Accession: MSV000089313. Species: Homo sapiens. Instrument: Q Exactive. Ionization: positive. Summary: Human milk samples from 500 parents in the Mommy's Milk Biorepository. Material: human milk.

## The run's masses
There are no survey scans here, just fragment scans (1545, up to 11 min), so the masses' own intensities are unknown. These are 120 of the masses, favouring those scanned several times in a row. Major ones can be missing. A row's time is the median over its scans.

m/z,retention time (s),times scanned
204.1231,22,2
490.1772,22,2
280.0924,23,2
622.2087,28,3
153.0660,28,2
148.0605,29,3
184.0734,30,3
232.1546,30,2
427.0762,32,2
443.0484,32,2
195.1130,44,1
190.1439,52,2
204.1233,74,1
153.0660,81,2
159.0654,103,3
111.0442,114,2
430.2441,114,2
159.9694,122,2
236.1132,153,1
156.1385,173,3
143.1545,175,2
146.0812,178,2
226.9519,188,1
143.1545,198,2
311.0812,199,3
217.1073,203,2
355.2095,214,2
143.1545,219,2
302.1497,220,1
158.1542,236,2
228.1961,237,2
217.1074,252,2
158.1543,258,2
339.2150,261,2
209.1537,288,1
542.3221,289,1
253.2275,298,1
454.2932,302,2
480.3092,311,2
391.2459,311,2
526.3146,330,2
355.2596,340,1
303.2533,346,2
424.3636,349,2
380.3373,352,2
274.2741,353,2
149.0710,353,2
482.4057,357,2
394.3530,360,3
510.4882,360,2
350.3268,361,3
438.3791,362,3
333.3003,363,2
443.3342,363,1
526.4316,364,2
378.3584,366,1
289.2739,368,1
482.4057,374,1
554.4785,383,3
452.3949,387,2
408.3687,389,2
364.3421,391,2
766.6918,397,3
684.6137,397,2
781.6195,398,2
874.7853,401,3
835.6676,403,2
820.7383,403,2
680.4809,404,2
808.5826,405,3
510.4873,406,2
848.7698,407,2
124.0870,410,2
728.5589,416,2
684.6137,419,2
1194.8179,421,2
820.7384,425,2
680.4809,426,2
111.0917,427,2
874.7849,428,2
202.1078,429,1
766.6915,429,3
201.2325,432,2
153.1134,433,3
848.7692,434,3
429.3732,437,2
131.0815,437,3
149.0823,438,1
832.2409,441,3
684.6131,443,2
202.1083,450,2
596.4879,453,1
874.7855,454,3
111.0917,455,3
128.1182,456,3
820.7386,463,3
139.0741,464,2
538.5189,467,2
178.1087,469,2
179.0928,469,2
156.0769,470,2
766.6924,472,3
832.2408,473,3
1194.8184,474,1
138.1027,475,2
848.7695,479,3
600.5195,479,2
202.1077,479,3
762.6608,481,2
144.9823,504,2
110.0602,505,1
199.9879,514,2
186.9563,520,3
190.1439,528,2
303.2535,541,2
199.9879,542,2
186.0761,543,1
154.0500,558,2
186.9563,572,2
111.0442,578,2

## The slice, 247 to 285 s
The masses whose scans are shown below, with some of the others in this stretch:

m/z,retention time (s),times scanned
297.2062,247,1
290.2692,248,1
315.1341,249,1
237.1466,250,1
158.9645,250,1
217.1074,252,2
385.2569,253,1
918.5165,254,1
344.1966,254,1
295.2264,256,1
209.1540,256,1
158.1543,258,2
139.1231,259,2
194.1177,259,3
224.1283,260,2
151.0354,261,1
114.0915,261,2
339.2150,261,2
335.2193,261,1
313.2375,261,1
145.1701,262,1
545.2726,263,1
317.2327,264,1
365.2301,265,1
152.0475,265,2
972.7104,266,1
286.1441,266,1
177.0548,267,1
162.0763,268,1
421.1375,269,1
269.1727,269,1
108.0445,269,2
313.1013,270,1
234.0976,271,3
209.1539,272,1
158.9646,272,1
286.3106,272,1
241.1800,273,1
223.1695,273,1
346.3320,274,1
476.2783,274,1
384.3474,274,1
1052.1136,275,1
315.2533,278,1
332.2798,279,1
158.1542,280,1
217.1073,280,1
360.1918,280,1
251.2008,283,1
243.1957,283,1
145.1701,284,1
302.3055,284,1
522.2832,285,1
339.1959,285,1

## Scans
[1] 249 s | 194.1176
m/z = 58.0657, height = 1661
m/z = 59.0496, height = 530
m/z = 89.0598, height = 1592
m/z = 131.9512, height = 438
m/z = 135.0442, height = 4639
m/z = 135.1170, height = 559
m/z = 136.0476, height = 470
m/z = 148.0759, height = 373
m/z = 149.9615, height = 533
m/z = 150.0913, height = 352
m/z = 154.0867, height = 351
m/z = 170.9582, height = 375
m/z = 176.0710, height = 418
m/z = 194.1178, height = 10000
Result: Composition C11H16NO2+; not identified further. Confidence 0.99.
Candidates, with the chance of each:
  (3-carboxyphenyl)methyl-trimethylazanium, C[N+](C)(C)Cc1cccc(C(=O)O)c1 as [M]+ (0.22)
  (4-carboxyphenyl)methyl-trimethylazanium, C[N+](C)(C)Cc1ccc(C(=O)O)cc1 as [M]+ (0.17)
  1,3-Benzodioxolylbutanamine, CCC(N)Cc1ccc2c(c1)OCO2 as [M+H]+ (0.11)
  C[N+](C)(C)CC(=O)c1ccc(O)cc1 as [M]+ (in silico) (0.03)
  none of these (0.47)
Peaks:
  58.0657 = C3H8N+
  59.0496 = C3H7O+
  135.0442 = C8H7O2+ loss of C3H9N
  135.1170 = C10H15+ loss of CHNO2
  148.0759 = C9H10NO+ loss of C2H6O
  150.0913 = C9H12NO+ loss of C2H4O
  154.0867 = C8H12NO2+ loss of C3H4
  194.1178 = precursor

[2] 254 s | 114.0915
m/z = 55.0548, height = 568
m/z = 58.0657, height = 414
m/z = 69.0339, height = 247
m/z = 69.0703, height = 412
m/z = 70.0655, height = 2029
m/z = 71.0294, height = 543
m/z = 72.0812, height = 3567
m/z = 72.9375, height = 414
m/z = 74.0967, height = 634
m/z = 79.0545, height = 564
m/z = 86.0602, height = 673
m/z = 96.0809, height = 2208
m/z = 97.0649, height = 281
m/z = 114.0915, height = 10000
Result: Composition C6H12NO+; not identified further. Confidence 1.00.
Peaks:
  55.0548 = C4H7+ loss of C2H5NO
  58.0657 = C3H8N+ loss of C3H4O
  69.0339 = C4H5O+ loss of C2H7N
  69.0703 = C5H9+ loss of CH3NO
  70.0655 = C4H8N+ loss of C2H4O
  72.0812 = C4H10N+ loss of C2H2O
  79.0545 = C6H7+ loss of H2O + NH3
  86.0602 = C4H8NO+ loss of C2H4
  96.0809 = C6H10N+ loss of H2O
  97.0649 = C6H9O+ loss of NH3
  114.0915 = precursor

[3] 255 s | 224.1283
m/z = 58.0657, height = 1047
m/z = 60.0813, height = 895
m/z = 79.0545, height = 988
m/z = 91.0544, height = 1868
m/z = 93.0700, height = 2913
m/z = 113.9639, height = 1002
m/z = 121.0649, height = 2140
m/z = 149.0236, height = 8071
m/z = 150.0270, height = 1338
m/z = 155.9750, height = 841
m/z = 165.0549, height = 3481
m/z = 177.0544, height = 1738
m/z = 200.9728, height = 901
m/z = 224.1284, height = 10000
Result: Composition C12H18NO3+; not identified further. A better scan would help confirm this.

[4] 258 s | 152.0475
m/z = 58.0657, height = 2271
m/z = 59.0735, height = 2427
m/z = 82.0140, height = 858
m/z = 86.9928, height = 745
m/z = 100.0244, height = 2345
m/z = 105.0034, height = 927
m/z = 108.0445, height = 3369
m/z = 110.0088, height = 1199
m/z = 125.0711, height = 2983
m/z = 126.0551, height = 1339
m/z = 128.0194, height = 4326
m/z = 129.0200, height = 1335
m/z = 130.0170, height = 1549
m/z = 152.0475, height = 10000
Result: By mass alone: 108.0445 C6H6NO+, 58.0657 C3H8N+.

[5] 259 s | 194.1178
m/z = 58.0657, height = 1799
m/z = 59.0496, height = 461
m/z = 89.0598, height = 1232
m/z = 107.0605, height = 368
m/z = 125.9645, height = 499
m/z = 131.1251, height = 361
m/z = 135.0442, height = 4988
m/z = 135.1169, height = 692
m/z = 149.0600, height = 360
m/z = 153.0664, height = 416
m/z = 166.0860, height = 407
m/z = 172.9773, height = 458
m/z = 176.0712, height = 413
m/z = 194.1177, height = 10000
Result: Composition C11H16NO2+; not identified further. Confidence 0.99.
Candidates, with the chance of each:
  (3-carboxyphenyl)methyl-trimethylazanium, C[N+](C)(C)Cc1cccc(C(=O)O)c1 as [M]+ (0.22)
  (4-carboxyphenyl)methyl-trimethylazanium, C[N+](C)(C)Cc1ccc(C(=O)O)cc1 as [M]+ (0.17)
  1,3-Benzodioxolylbutanamine, CCC(N)Cc1ccc2c(c1)OCO2 as [M+H]+ (0.11)
  C[N+](C)(C)CC(=O)c1ccc(O)cc1 as [M]+ (in silico) (0.03)
  none of these (0.47)
Peaks:
  58.0657 = C3H8N+
  59.0496 = C3H7O+
  135.0442 = C8H7O2+ loss of C3H9N
  135.1169 = C10H15+ loss of CHNO2
  149.0600 = C9H9O2+ loss of C2H7N
  166.0860 = C9H12NO2+ loss of C2H4
  194.1177 = precursor

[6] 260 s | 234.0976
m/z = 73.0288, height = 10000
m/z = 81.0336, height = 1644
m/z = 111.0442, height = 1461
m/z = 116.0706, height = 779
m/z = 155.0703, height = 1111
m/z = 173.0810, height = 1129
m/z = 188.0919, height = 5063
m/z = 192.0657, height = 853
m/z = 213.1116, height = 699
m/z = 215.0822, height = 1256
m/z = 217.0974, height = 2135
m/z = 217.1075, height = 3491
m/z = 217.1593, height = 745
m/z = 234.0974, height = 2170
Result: Composition C9H16NO6+; not identified further. Confidence 0.97.
Candidates for C9H15NO6 [M+H]+, with the chance of each:
  2-[bis(2-formyloxyethyl)amino]ethyl formate, O=COCCN(CCOC=O)CCOC=O (0.17)
  2-[(1-carboxy-2-methylpropyl)amino]butanedioic acid, CC(C)C(NC(CC(=O)O)C(=O)O)C(=O)O (0.04)
  2-[[(1S)-1-carboxyethyl]amino]hexanedioic acid, CC(NC(CCCC(=O)O)C(=O)O)C(=O)O (0.03)
  none of these (0.76)
Peaks:
  73.0288 = C3H5O2+
  81.0336 = C5H5O+
  111.0442 = C6H7O2+
  116.0706 = C5H10NO2+
  155.0703 = C8H11O3+ loss of CH5NO3
  173.0810 = C8H13O4+ loss of CH3NO2
  188.0919 = C8H14NO4+ loss of CH2O2
  234.0974 = precursor

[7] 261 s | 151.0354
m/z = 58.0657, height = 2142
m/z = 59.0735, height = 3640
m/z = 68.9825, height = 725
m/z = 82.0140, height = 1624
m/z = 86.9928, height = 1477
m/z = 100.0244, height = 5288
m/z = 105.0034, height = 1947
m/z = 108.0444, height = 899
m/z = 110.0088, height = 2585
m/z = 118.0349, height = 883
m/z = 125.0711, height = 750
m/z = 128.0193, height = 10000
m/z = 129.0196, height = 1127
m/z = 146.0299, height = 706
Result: Likely magnesium adduct ion: MgC5H7N2O2+. A better scan would help confirm this. Confidence 0.77.

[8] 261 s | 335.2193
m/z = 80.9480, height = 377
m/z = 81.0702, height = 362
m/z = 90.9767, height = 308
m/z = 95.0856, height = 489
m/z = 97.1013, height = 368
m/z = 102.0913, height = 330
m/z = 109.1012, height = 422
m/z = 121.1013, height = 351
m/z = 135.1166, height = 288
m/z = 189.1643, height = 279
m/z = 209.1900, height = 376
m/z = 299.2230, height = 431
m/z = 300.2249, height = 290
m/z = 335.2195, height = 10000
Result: Ion C18H32NaO4+, likely [M+Na]+ of C18H32O4; structure open. Another ion of the same compound would help confirm this. Confidence 0.89.
Peaks:
  81.0702 = C6H9+
  95.0856 = C7H11+
  97.1013 = C7H13+
  109.1012 = C8H13+
  121.1013 = C9H13+
  135.1166 = C10H15+
  189.1643 = C14H21+
  209.1900 = C14H25O+
  299.2230 = C17H31O4+ loss of CHNa
  335.2195 = precursor

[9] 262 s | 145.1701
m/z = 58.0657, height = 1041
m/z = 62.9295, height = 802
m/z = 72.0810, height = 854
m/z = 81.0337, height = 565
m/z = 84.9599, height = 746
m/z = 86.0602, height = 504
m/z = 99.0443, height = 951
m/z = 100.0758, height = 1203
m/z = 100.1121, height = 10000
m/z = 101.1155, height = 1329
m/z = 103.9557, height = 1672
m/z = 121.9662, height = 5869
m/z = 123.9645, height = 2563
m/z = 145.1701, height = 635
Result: Ion C8H21N2+, likely [M+H]+ of C8H20N2; structure open. Much of the strong signal is not assigned to this ion.

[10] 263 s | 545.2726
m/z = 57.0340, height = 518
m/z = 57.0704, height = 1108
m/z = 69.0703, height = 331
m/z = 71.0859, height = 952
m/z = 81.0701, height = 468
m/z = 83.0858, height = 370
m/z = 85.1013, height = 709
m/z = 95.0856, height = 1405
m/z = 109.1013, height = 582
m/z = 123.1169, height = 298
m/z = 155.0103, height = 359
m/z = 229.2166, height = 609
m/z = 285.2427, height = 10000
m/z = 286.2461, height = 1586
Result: Tentatively the lipid LPI 14:0 (C23H45O12P, [M+H]+). Confidence 0.69.
Peaks:
  57.0340 = C3H5O+
  57.0704 = C4H9+
  71.0859 = C5H11+
  81.0701 = C6H9+
  85.1013 = C6H13+
  95.0856 = C7H11+
  109.1013 = C8H13+
  229.2166 = C14H29O2+
  285.2427 = C17H33O3+

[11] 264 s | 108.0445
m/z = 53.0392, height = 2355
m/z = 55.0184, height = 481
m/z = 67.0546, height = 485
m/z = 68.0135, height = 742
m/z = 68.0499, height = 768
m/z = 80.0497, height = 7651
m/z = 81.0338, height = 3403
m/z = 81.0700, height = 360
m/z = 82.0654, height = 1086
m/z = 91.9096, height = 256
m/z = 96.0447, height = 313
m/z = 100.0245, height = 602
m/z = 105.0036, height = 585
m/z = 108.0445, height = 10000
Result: Composition C6H6NO+; not identified further. Confidence 0.99.
Candidates, with the chance of each:
  3-amino-4-hydroxycyclohexa-2,5-dien-1-one, NC1=CC(=O)C=CC1O as [M+H-H2O]+ (0.18)
  Pyridine-3-carbaldehyde, O=Cc1cccnc1 as [M+H]+ (0.05)
  none of these (0.77)
Peaks:
  53.0392 = C4H5+ loss of C2HNO
  55.0184 = C3H3O+ loss of C3H3N
  68.0135 = C3H2NO+ loss of C3H4
  80.0497 = C5H6N+ loss of CO
  81.0338 = C5H5O+ loss of HCN
  108.0445 = precursor

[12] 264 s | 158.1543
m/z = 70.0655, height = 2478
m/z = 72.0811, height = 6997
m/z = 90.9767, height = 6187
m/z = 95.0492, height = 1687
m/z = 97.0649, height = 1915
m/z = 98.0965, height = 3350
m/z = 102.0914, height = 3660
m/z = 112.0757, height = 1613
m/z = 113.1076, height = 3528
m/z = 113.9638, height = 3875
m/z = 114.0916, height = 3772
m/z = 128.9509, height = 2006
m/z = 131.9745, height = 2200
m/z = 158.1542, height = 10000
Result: Ion C9H20NO+, likely [M+H]+ of C9H19NO; structure open.

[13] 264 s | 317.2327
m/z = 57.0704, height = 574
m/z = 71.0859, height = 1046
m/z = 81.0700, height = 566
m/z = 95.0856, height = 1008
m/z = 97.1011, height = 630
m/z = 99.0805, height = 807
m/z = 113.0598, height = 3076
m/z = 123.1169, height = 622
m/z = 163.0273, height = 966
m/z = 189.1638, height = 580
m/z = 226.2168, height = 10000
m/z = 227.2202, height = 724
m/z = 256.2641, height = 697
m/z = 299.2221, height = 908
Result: Tentative composition C17H33O5+. Another ion of the same compound would help confirm this. Much of the strong signal is not assigned to this ion.

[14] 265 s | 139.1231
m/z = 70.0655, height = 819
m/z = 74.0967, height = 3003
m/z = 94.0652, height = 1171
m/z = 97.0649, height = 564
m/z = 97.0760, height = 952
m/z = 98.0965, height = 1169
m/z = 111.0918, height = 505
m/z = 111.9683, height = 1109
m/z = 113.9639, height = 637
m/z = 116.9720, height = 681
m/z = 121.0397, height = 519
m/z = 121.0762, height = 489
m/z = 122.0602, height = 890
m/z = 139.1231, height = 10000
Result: Tentative composition C8H15N2+. Confidence 0.88.
Peaks:
  70.0655 = C4H8N+ loss of C4H7N
  74.0967 = C4H12N+ loss of C4H3N
  94.0652 = C6H8N+ loss of C2H7N
  97.0760 = C5H9N2+ loss of C3H6
  98.0965 = C6H12N+ loss of C2H3N
  111.0918 = C6H11N2+ loss of C2H4
  139.1231 = precursor

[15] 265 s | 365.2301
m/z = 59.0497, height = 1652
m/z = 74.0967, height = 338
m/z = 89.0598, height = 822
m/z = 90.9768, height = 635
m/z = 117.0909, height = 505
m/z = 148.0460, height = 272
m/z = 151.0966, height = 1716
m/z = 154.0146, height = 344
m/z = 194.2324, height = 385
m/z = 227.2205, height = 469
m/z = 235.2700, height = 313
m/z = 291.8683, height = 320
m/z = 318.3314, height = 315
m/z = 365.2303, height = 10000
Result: Tentative composition C19H34NaO5+. Another ion of the same compound would help confirm this. Confidence 0.86.
Peaks:
  59.0497 = C3H7O+
  117.0909 = C6H13O2+
  151.0966 = C6H15O4+
  365.2303 = precursor

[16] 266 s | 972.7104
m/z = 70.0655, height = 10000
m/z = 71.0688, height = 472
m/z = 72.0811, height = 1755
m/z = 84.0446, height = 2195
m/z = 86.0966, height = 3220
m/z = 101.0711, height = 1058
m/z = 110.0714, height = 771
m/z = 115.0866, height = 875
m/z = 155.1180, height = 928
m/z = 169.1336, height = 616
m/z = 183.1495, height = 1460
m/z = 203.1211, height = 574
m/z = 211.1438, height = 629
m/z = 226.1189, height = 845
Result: By mass alone: 169.1336 C9H17N2O+, 155.1180 C8H15N2O+, 115.0866 C5H11N2O+, 110.0714 C5H8N3+, 101.0711 C4H9N2O+, 86.0966 C5H12N+, 84.0446 C4H6NO+, 72.0811 C4H10N+, 70.0655 C4H8N+.

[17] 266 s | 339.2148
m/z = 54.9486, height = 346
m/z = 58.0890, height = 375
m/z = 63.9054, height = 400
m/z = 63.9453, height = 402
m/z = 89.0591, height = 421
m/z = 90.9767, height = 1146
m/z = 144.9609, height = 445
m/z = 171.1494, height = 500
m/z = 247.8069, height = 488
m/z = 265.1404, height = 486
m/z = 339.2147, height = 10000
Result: Tentative composition C17H32NaO5+. Another ion of the same compound would help confirm this.

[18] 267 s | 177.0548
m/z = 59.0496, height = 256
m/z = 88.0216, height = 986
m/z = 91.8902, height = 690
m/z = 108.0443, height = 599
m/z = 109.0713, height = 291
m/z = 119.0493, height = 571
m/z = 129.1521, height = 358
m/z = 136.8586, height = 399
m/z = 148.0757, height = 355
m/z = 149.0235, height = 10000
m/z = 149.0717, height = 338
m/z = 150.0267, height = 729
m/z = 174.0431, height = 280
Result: Composition C10H9O3+; not identified further. May be an in-source fragment. Confidence 0.95.
Peaks:
  119.0493 = C8H7O+ loss of C2H2O2
  149.0235 = C8H5O3+ loss of C2H4

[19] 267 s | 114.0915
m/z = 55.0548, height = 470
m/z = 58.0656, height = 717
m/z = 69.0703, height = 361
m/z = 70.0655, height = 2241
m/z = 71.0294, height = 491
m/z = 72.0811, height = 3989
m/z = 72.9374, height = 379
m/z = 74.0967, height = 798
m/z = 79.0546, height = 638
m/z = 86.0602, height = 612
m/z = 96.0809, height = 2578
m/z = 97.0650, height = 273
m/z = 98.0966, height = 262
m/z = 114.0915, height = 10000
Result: Composition C6H12NO+; not identified further. Confidence 1.00.
Peaks:
  55.0548 = C4H7+ loss of C2H5NO
  58.0656 = C3H8N+ loss of C3H4O
  69.0703 = C5H9+ loss of CH3NO
  70.0655 = C4H8N+ loss of C2H4O
  72.0811 = C4H10N+ loss of C2H2O
  79.0546 = C6H7+ loss of H2O + NH3
  86.0602 = C4H8NO+ loss of C2H4
  96.0809 = C6H10N+ loss of H2O
  97.0650 = C6H9O+ loss of NH3
  114.0915 = precursor

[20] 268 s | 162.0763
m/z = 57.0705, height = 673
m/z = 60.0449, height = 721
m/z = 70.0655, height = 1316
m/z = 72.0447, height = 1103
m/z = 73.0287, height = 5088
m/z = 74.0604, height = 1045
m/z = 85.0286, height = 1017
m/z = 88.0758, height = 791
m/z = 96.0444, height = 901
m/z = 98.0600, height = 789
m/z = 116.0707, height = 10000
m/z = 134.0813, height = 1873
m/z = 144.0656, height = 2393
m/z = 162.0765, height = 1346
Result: Composition C6H12NO4+; not identified further. Confidence 1.00.
Peaks:
  57.0705 = C4H9+
  60.0449 = C2H6NO+
  70.0655 = C4H8N+ loss of C2H4O4
  72.0447 = C3H6NO+ loss of C3H6O3
  73.0287 = C3H5O2+ loss of C3H7NO2
  74.0604 = C3H8NO+ loss of C3H4O3
  85.0286 = C4H5O2+ loss of C2H7NO2
  88.0758 = C4H10NO+ loss of C2H2O3
  96.0444 = C5H6NO+
  98.0600 = C5H8NO+ loss of CH2O2 + H2O
  116.0707 = C5H10NO2+ loss of CH2O2
  134.0813 = C5H12NO3+ loss of CO
  144.0656 = C6H10NO3+ loss of H2O
  162.0765 = precursor

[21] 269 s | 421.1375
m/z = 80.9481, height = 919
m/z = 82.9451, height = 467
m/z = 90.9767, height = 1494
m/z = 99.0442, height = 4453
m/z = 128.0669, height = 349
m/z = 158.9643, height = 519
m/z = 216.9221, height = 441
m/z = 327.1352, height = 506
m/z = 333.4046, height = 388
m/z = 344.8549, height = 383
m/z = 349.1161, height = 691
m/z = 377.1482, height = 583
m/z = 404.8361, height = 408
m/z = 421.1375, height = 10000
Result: Mass differences fit CO2 to 377.1482. By mass alone: 99.0442 C5H7O2+.

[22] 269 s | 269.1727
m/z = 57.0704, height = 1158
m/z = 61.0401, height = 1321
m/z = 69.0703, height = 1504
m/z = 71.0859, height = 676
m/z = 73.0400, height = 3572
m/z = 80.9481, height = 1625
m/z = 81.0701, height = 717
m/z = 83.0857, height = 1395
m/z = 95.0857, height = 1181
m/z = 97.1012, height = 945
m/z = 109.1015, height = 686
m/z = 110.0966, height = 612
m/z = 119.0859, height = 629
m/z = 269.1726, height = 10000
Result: By mass alone: 110.0966 C7H12N+, 97.1012 C7H13+, 83.0857 C6H11+, 71.0859 C5H11+, 69.0703 C5H9+, 57.0704 C4H9+.

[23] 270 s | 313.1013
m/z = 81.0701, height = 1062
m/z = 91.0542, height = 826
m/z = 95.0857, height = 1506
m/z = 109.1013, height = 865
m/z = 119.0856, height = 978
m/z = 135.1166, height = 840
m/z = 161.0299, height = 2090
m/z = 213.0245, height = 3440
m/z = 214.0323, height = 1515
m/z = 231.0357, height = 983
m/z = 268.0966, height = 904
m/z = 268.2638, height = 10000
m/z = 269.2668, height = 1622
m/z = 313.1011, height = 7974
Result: By mass alone: 119.0856 C9H11+, 109.1013 C8H13+, 95.0857 C7H11+, 91.0542 C7H7+, 81.0701 C6H9+.

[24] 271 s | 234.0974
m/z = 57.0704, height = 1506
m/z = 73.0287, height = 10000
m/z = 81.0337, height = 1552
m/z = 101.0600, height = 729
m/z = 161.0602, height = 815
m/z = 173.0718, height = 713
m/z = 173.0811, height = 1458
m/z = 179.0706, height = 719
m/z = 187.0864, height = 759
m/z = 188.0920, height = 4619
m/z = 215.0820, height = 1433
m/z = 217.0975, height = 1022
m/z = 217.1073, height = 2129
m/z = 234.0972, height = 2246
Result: Composition C9H16NO6+; not identified further. Confidence 0.97.
Candidates for C9H15NO6 [M+H]+, with the chance of each:
  2-[bis(2-formyloxyethyl)amino]ethyl formate, O=COCCN(CCOC=O)CCOC=O (0.17)
  2-[(1-carboxy-2-methylpropyl)amino]butanedioic acid, CC(C)C(NC(CC(=O)O)C(=O)O)C(=O)O (0.04)
  2-[[(1S)-1-carboxyethyl]amino]hexanedioic acid, CC(NC(CCCC(=O)O)C(=O)O)C(=O)O (0.03)
  none of these (0.76)
Peaks:
  57.0704 = C4H9+
  73.0287 = C3H5O2+
  81.0337 = C5H5O+
  101.0600 = C5H9O2+
  173.0811 = C8H13O4+ loss of CH3NO2
  188.0920 = C8H14NO4+ loss of CH2O2
  234.0972 = precursor

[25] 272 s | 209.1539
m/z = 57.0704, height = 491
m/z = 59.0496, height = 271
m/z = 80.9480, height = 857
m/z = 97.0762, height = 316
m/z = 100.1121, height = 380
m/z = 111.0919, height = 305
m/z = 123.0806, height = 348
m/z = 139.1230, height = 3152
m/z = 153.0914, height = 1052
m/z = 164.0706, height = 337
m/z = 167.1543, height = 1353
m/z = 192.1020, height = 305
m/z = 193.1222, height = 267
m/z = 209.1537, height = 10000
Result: Tentative composition C13H21O2+.

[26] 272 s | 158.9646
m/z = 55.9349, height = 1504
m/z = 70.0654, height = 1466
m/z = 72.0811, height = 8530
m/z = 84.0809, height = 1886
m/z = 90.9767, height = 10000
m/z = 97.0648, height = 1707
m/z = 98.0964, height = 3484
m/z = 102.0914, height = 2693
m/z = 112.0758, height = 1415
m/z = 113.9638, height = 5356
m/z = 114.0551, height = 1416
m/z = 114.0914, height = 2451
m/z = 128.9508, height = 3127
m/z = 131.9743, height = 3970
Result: Reads as salt cluster ion. A better scan would help confirm this. Confidence 0.78.

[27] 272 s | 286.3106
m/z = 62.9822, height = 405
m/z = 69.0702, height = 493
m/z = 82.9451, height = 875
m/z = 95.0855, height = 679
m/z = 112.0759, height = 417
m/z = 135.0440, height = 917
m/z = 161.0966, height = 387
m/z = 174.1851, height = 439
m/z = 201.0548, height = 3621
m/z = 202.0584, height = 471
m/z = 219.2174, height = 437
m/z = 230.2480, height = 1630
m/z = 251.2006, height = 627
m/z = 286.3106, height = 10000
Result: Tentative composition C18H40NO+.

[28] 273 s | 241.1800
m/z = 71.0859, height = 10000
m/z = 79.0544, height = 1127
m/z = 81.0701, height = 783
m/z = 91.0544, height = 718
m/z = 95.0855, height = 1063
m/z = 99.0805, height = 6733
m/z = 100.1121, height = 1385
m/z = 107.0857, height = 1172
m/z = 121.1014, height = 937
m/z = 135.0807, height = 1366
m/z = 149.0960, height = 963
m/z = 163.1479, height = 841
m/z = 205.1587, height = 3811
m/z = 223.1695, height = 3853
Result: Tentatively the lipid FA 14:2;O (C14H24O3, [M+H]+). Confidence 0.56.
Peaks:
  71.0859 = C5H11+
  79.0544 = C6H7+
  81.0701 = C6H9+
  91.0544 = C7H7+
  95.0855 = C7H11+
  99.0805 = C6H11O+
  107.0857 = C8H11+
  121.1014 = C9H13+
  163.1479 = C12H19+ loss of C2H6O3
  205.1587 = C14H21O+ loss of 2 H2O
  223.1695 = C14H23O2+ loss of H2O

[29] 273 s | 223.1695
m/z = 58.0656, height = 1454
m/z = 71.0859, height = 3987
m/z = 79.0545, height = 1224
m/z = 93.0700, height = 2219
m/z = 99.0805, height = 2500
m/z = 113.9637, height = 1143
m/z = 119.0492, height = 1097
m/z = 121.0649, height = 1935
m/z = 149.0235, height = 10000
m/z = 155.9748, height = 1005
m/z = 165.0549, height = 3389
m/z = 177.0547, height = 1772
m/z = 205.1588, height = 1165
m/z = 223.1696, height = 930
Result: Appears at about the same time as scan 28, and together they fit one molecule, C14H24O3, as [M+H]+ there and [M+H-H2O]+ here. So this ion is probably C14H23O2+.

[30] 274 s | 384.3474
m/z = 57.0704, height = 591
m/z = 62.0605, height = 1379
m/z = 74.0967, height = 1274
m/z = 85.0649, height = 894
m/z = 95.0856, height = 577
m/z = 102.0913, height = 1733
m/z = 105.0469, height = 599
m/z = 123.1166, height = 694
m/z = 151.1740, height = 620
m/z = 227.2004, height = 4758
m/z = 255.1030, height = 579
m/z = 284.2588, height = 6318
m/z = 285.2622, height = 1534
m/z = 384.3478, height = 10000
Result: Ion C23H46NO3+, likely [M+H]+ of C23H45NO3; structure open. Confidence 0.88. Likely class: Fatty Acyls.
Candidates for C23H45NO3 [M+H]+, with the chance of each:
  CCCCCCCCCCCC(=O)OCCN1C(C)(C)CC(O)CC1(C)C (in silico) (0.20)
  none of these (0.80)
Peaks:
  57.0704 = C4H9+
  62.0605 = C2H8NO+
  74.0967 = C4H12N+
  85.0649 = C5H9O+
  95.0856 = C7H11+
  102.0913 = C5H12NO+
  123.1166 = C9H15+
  227.2004 = C14H27O2+
  284.2588 = C17H34NO2+
  384.3478 = precursor

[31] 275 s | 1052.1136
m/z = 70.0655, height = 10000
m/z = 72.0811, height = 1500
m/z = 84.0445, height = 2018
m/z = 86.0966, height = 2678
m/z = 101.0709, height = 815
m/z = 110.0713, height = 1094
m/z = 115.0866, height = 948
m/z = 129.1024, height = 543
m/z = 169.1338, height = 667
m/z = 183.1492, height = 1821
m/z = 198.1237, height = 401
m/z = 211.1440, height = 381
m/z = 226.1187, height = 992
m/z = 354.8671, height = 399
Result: By mass alone: 169.1338 C9H17N2O+, 129.1024 C6H13N2O+, 115.0866 C5H11N2O+, 110.0713 C5H8N3+, 101.0709 C4H9N2O+, 86.0966 C5H12N+, 84.0445 C4H6NO+, 72.0811 C4H10N+, 70.0655 C4H8N+.

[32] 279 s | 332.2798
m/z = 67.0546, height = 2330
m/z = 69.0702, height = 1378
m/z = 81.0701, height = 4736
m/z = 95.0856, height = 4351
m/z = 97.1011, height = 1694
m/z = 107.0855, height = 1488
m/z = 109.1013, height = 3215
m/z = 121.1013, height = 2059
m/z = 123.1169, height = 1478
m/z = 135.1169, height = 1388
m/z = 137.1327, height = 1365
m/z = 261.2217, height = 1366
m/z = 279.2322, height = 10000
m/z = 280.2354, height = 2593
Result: Ion C18H38NO4+, likely [M+NH4]+ of C18H34O4; structure open. Confidence 0.95.
Peaks:
  67.0546 = C5H7+
  69.0702 = C5H9+
  81.0701 = C6H9+
  95.0856 = C7H11+
  97.1011 = C7H13+
  107.0855 = C8H11+
  109.1013 = C8H13+
  121.1013 = C9H13+
  123.1169 = C9H15+
  135.1169 = C10H15+
  137.1327 = C10H17+
  261.2217 = C18H29O+
  279.2322 = C18H31O2+ loss of 2 H2O + NH3

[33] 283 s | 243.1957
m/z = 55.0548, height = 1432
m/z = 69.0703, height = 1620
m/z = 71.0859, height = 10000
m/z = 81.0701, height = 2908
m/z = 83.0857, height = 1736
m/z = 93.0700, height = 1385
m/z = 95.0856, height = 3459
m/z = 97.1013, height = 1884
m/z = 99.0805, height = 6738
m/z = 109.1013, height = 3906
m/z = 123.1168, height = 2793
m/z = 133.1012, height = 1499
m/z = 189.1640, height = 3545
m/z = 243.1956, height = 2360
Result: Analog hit: FA 18:2;O | [M+H]+ | delta -54.0470 | -C4H6. Formula C14H26O3, [M+H]+. Treat the relationship as a lead only.
Peaks:
  55.0548 = C4H7+
  69.0703 = C5H9+
  71.0859 = C5H11+
  81.0701 = C6H9+
  83.0857 = C6H11+
  93.0700 = C7H9+
  95.0856 = C7H11+
  97.1013 = C7H13+
  99.0805 = C6H11O+
  109.1013 = C8H13+
  123.1168 = C9H15+
  133.1012 = C10H13+
  189.1640 = C14H21+ loss of 3 H2O
  243.1956 = precursor

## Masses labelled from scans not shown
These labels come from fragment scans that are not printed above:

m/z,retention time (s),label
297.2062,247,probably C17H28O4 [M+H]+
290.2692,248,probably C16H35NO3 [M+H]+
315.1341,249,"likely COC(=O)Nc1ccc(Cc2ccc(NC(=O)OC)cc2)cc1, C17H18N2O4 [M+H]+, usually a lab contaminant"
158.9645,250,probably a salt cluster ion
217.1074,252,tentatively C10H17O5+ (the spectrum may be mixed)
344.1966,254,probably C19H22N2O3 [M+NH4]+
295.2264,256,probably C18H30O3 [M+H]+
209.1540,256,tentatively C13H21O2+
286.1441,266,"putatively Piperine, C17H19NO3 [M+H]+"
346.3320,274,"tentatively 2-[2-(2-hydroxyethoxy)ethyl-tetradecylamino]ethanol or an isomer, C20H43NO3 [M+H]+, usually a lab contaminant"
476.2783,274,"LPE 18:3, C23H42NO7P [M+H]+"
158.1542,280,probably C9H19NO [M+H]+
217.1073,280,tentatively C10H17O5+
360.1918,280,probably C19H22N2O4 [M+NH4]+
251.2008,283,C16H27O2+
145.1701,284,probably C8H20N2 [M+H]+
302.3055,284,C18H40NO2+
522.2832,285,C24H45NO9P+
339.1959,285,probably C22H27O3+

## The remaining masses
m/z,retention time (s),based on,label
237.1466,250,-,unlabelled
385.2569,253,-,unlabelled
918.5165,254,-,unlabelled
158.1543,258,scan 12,probably C9H19NO [M+H]+
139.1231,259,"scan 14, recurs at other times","tentatively C8H15N2+ (perhaps background, or a peak's tail)"
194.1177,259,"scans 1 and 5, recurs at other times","C11H16NO2+ (perhaps background, or a peak's tail)"
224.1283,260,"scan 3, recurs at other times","probably C12H18NO3+ (perhaps background, or a peak's tail)"
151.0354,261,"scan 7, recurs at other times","probably a magnesium adduct ion (perhaps background, or a peak's tail)"
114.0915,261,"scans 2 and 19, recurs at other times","C6H12NO+ (perhaps background, or a peak's tail)"
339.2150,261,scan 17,tentatively C17H32NaO5+
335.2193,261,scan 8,probably C18H32O4 [M+Na]+
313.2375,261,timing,probably [M+H]+ of the molecule that gives 335.2193 (C18H32O4)
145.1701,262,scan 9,probably C8H20N2 [M+H]+ (the spectrum may be mixed)
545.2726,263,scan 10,"tentatively LPI 14:0, C23H45O12P [M+H]+"
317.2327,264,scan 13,tentatively C17H33O5+ (the spectrum may be mixed)
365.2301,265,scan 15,tentatively C19H34NaO5+
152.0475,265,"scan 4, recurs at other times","unlabelled (perhaps background, or a peak's tail)"
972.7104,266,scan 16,unlabelled
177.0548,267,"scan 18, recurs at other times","probably C10H9O3+ (perhaps background, or a peak's tail)"
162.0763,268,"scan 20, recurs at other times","C6H12NO4+ (perhaps background, or a peak's tail)"
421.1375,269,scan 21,unlabelled
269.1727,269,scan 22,unlabelled
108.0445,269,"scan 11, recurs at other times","C6H6NO+ (perhaps background, or a peak's tail)"
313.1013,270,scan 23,unlabelled
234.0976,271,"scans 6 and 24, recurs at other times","C9H16NO6+ (perhaps background, or a peak's tail)"
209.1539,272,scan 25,tentatively C13H21O2+
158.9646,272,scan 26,probably a salt cluster ion
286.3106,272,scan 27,tentatively C18H40NO+
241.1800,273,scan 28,"tentatively FA 14:2;O, C14H24O3 [M+H]+"
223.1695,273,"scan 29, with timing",probably [M+H-H2O]+ of the molecule that gives 241.1800 (tentatively FA 14:2;O)
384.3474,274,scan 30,probably C23H45NO3 [M+H]+
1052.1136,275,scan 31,unlabelled
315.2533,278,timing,probably [M+H]+ of the molecule that gives 332.2798 (C18H34O4)
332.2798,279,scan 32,probably C18H34O4 [M+NH4]+
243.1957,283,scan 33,probably C14H26O3 [M+H]+

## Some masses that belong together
- At 261 s, 2 masses probably come from one molecule, C18H32O4: 335.2193 [M+Na]+ and 313.2375 [M+H]+.
- At 273 s, 2 masses probably come from one molecule, tentatively FA 14:2;O (C14H24O3): 241.1800 [M+H]+ and 223.1695 [M+H-H2O]+.
- At 279 s, 2 masses probably come from one molecule, C18H34O4: 332.2798 [M+NH4]+ and 315.2533 [M+H]+.